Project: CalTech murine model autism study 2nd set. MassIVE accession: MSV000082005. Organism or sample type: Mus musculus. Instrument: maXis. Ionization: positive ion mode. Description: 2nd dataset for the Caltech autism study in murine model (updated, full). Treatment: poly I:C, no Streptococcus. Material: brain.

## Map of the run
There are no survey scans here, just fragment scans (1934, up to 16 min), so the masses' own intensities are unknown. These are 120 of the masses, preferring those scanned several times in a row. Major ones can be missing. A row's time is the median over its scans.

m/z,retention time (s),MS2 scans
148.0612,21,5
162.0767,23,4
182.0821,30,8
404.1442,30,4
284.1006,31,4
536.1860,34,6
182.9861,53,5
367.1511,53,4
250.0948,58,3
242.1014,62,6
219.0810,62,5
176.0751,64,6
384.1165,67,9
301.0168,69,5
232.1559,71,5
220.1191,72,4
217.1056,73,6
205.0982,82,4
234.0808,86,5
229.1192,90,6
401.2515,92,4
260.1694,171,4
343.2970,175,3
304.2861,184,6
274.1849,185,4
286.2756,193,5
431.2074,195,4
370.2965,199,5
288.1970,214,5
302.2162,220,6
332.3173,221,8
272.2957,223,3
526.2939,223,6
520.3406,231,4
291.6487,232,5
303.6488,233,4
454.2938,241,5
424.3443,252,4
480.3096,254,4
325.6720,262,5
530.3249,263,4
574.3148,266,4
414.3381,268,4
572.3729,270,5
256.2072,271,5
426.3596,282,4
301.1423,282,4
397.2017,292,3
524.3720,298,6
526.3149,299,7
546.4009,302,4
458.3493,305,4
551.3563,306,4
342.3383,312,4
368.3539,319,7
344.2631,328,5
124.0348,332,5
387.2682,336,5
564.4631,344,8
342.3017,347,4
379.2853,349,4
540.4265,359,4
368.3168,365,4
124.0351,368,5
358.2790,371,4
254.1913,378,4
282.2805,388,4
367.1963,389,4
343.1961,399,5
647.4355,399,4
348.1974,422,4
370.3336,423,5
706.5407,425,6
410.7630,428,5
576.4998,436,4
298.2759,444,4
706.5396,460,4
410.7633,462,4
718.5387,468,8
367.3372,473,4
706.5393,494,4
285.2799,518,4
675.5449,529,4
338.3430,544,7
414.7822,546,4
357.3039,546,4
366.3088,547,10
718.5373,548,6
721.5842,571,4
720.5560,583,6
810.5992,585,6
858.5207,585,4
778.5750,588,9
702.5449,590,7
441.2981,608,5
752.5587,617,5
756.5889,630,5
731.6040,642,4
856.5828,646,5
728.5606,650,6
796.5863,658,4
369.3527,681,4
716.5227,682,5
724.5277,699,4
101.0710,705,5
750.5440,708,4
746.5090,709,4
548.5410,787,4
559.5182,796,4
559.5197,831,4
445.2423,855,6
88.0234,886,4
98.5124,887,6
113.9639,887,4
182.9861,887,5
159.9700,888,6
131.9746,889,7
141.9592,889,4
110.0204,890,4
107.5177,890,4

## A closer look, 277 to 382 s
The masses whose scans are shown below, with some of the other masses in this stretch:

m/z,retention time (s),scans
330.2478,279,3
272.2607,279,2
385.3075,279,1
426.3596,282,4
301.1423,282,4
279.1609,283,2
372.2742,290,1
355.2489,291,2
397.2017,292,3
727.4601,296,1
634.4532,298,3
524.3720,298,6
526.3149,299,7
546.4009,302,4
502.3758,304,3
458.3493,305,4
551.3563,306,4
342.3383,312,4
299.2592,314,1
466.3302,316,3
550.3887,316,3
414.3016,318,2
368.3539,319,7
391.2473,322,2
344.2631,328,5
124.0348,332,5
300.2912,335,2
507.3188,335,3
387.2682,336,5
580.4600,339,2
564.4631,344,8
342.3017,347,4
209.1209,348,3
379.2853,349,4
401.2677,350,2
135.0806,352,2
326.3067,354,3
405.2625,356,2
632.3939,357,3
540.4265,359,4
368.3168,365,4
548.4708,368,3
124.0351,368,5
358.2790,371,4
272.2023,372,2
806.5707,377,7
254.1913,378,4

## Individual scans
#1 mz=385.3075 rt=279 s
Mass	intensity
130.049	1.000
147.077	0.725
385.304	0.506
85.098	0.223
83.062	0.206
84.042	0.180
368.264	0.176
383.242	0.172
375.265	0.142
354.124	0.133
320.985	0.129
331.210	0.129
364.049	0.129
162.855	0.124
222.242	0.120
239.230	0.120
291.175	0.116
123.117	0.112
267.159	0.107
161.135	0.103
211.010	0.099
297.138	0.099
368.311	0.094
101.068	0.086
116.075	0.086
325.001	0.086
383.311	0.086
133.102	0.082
Fragments with one fitting formula: 133.102 C10H13+, 123.117 C9H15+.

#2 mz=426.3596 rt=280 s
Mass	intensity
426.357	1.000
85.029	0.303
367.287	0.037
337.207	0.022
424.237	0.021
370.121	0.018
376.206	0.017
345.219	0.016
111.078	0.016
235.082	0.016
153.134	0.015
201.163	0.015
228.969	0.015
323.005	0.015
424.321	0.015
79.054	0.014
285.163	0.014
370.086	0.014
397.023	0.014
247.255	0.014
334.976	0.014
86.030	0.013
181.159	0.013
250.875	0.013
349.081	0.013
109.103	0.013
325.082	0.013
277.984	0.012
Composition C25H48NO4+; not identified further. Class: Fatty Acyls.
Assigned peaks: 426.357: C25H48NO4+ precursor; 367.287: C22H39O4+ (C3H9N lost); 201.163: C15H21+; 181.159: C12H21O+; 85.029: C4H5O2+; 79.054: C6H7+

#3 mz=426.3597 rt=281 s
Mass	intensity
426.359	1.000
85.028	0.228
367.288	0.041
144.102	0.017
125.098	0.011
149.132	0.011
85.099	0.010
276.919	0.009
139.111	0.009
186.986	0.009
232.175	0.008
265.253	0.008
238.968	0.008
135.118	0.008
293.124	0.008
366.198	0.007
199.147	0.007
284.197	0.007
Fragments are those of a acylcarnitine. Mass fits CAR 18:1, C25H47NO4, as [M+H]+.
Assigned peaks: 426.359: C25H48NO4+ precursor; 367.288: C22H39O4+ (C3H9N lost); 144.102: C7H14NO2+; 85.028: C4H5O2+

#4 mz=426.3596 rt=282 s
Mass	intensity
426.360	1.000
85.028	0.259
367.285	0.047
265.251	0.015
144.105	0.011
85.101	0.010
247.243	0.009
Composition C25H48NO4+; not identified further. Class: Fatty Acyls.
Assigned peaks: 426.360: C25H48NO4+ precursor; 367.285: C22H39O4+ (C3H9N lost); 85.028: C4H5O2+

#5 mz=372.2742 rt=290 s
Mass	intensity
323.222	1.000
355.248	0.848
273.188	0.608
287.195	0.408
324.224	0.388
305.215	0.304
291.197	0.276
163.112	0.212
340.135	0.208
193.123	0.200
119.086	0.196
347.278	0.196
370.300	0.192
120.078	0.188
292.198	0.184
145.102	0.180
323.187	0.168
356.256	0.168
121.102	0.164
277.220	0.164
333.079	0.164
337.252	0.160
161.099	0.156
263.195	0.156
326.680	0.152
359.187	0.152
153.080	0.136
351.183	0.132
Ion formula probably C20H38NO5+.
Assigned peaks: 355.248: C20H35O5+ (NH3 lost); 323.222: C19H31O4+; 305.215: C19H29O3+; 291.197: C18H27O3+; 273.188: C18H25O2+; 193.123: C12H17O2+; 163.112: C11H15O+; 153.080: C8H11NO2+•; 145.102: C11H13+; 121.102: C9H13+; 119.086: C9H11+

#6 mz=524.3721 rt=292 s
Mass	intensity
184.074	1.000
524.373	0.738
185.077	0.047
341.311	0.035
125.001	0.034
Composition C26H55NO7P+; not identified further. Class: Glycerophospholipids.
Assigned peaks: 524.373: C26H55NO7P+ precursor; 184.074: C5H15NO4P+

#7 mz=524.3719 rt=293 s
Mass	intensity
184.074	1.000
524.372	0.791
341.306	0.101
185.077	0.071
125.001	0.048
Composition C26H55NO7P+; not identified further. Class: Glycerophospholipids.
Assigned peaks: 524.372: C26H55NO7P+ precursor; 341.306: C21H41O3+; 184.074: C5H15NO4P+; 125.001: C2H6O4P+

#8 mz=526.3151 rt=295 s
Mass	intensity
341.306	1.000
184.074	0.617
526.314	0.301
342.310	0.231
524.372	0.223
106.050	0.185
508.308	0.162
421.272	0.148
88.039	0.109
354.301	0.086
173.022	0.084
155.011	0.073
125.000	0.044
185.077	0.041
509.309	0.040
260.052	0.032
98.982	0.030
Lipid LPS 18:0 (C24H48NO9P, [M+H]+); chains and positions are not fixed.
Assigned peaks: 526.314: C24H49NO9P+ precursor; 508.308: C24H47NO8P+ (H2O lost); 421.272: C21H42O6P+; 354.301: C21H40NO3+; 341.306: C21H41O3+; 184.074: C5H15NO4P+; 173.022: C3H10O6P+; 155.011: C3H8O5P+; 125.000: C2H6O4P+; 106.050: C3H8NO3+; 88.039: C3H6NO2+

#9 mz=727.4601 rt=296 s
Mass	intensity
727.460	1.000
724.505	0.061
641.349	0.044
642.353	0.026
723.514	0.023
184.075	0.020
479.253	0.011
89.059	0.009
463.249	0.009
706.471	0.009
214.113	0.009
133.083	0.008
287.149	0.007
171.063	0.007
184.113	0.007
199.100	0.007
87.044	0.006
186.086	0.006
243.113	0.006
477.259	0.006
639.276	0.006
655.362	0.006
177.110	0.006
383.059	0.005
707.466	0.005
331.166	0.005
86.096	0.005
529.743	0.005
Fragments with one fitting formula: 89.059 C4H9O2+, 87.044 C4H7O2+, 86.096 C5H12N+. Possible markers: 89.059 (polyethylene glycol unit).

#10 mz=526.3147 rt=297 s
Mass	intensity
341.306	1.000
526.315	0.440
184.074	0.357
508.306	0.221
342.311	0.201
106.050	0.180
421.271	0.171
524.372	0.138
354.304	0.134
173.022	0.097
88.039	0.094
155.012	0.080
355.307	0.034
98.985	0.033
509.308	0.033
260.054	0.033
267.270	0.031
Lipid LPS 18:0 (C24H48NO9P, [M+H]+); chains and positions are not fixed.
Assigned peaks: 526.315: C24H49NO9P+ precursor; 508.306: C24H47NO8P+ (H2O lost); 421.271: C21H42O6P+; 354.304: C21H40NO3+; 341.306: C21H41O3+; 184.074: C5H15NO4P+; 173.022: C3H10O6P+; 106.050: C3H8NO3+; 88.039: C3H6NO2+

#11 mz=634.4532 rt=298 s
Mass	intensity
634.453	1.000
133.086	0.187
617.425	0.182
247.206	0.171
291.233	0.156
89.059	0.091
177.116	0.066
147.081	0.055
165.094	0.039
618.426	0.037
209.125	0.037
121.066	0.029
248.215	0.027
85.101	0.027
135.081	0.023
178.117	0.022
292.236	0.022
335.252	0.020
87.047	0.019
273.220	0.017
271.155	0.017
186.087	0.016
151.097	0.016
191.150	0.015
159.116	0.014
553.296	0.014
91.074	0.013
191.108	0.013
Composition C33H64NO10+; not identified further. Class: Phenol ethers.
Assigned peaks: 634.453: C33H64NO10+ precursor; 617.425: C33H61O10+ (NH3 lost); 291.233: C19H31O2+; 271.155: C14H23O5+; 248.215: C17H28O+•; 247.206: C17H27O+; 191.108: C12H15O2+; 177.116: C11H15NO+•; 151.097: C6H15O4+; 147.081: C10H11O+; 135.081: C9H11O+; 133.086: C6H13O3+; 121.066: C8H9O+; 89.059: C4H9O2+; 85.101: C6H13+

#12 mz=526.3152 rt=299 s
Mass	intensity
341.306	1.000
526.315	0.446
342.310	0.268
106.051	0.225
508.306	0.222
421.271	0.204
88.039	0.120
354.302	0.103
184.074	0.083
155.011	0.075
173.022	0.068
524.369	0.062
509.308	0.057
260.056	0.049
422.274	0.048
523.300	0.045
Lipid LPS 18:0 (C24H48NO9P, [M+H]+); chains and positions are not fixed.
Assigned peaks: 526.315: C24H49NO9P+ precursor; 508.306: C24H47NO8P+ (H2O lost); 421.271: C21H42O6P+; 354.302: C21H40NO3+; 341.306: C21H41O3+; 184.074: C5H15NO4P+; 173.022: C3H10O6P+; 155.011: C3H8O5P+; 106.051: C3H8NO3+; 88.039: C3H6NO2+

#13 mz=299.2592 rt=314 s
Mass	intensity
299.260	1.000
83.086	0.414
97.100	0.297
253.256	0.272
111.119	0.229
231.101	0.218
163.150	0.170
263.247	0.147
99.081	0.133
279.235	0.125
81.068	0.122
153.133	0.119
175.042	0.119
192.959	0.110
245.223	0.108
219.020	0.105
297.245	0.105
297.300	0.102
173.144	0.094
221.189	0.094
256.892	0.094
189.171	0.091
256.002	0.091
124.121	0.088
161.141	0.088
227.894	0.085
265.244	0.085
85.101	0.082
Fragments with one fitting formula: 85.101 C6H13+, 83.086 C6H11+.

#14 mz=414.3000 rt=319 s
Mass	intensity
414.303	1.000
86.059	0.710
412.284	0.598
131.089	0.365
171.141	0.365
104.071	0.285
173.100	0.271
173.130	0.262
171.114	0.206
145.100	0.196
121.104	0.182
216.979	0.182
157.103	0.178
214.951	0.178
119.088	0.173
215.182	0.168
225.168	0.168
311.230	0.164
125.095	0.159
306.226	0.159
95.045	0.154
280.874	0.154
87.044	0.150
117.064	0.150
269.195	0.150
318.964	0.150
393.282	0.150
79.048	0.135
Ion formula probably C26H40NO3+. A better scan would help confirm this. Much of the strong signal is not assigned to this ion.

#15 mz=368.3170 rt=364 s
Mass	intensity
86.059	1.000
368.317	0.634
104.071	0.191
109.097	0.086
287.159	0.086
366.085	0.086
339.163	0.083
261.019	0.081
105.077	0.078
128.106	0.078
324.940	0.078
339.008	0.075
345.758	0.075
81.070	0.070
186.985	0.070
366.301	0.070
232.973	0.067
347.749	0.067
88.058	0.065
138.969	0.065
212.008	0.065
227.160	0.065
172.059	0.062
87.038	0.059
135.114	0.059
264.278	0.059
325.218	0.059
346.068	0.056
Likely formula C22H41NO3 ([M+H]+, ion C22H42NO3+).
Assigned peaks: 368.317: C22H42NO3+ precursor; 128.106: C7H14NO+; 104.071: C4H10NO2+; 86.059: C4H8NO+; 81.070: C6H9+

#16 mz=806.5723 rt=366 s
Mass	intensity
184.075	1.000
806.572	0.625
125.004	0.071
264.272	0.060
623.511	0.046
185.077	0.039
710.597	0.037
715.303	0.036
phosphatidylcholine; PC 38:6; C46H80NO8P; [M+H]+. Sum composition; the individual chains are not resolved.
Assigned peaks: 184.075: C5H15NO4P+

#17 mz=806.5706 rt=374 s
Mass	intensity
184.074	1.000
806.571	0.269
Level 3: PC 38:6 | C46H80NO8P | [M+H]+. Sum composition; the individual chains are not resolved.
Assigned peaks: 806.571: C46H81NO8P+ precursor; 184.074: C5H15NO4P+

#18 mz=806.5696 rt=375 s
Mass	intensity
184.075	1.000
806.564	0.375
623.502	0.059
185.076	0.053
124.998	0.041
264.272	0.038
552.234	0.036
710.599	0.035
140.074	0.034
phosphatidylcholine; PC 38:6; C46H80NO8P; [M+H]+.
Assigned peaks: 806.564: C46H81NO8P+ precursor; 184.075: C5H15NO4P+

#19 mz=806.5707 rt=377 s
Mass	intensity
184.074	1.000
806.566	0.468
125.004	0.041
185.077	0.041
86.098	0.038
Lipid: PC 38:6 (C46H80NO8P, [M+H]+). Only the total of carbons and double bonds is known.
Assigned peaks: 806.566: C46H81NO8P+ precursor; 184.074: C5H15NO4P+

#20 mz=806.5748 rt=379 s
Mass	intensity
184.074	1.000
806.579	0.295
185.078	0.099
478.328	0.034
Lipid: PC 38:6 (C46H80NO8P, [M+H]+).
Assigned peaks: 806.579: C46H81NO8P+ precursor; 184.074: C5H15NO4P+

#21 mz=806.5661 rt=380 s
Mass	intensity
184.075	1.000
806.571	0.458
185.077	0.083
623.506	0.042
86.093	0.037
Probably PC 38:6, C46H80NO8P, as [M+H]+.
Assigned peaks: 806.571: C46H81NO8P+ precursor; 184.075: C5H15NO4P+

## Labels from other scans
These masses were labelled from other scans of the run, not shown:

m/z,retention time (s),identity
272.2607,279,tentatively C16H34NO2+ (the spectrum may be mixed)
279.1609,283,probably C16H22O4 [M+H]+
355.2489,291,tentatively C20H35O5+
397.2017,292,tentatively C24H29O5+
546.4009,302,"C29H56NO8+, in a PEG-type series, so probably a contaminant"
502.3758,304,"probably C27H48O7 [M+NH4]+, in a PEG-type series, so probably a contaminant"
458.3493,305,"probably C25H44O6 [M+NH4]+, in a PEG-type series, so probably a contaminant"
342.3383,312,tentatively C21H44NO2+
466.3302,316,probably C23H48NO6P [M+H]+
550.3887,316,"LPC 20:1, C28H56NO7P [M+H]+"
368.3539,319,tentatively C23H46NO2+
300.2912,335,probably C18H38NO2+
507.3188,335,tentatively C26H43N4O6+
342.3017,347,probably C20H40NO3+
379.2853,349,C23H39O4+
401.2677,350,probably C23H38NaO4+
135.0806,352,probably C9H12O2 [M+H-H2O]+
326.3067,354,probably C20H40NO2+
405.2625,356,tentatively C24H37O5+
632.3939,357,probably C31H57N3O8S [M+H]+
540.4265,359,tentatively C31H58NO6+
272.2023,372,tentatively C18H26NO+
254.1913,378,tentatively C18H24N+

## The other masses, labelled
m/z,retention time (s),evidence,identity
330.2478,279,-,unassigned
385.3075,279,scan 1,unassigned
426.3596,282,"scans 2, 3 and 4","CAR 18:1, C25H47NO4 [M+H]+"
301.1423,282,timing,probably [M+Na]+ of the molecule that gives 279.1609 (C16H22O4)
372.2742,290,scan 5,tentatively C20H38NO5+
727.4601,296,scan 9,unassigned
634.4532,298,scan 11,"C33H64NO10+, in a PEG-type series, so probably a contaminant"
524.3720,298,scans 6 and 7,C26H55NO7P+
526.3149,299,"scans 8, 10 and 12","LPS 18:0, C24H48NO9P [M+H]+"
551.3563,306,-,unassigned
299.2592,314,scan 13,unassigned
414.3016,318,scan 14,tentatively C26H40NO3+ (the spectrum may be mixed)
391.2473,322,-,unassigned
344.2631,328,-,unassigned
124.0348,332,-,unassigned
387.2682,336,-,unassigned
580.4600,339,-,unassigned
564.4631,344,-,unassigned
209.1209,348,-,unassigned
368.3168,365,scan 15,probably C22H41NO3 [M+H]+
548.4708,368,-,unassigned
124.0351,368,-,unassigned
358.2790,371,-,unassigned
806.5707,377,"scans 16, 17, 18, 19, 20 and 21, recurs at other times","PC 38:6, C46H80NO8P [M+H]+ (perhaps background, or a peak's tail)"

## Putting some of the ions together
- At 283 s, 2 masses probably come from one molecule, C16H22O4: 279.1609 [M+H]+ and 301.1423 [M+Na]+.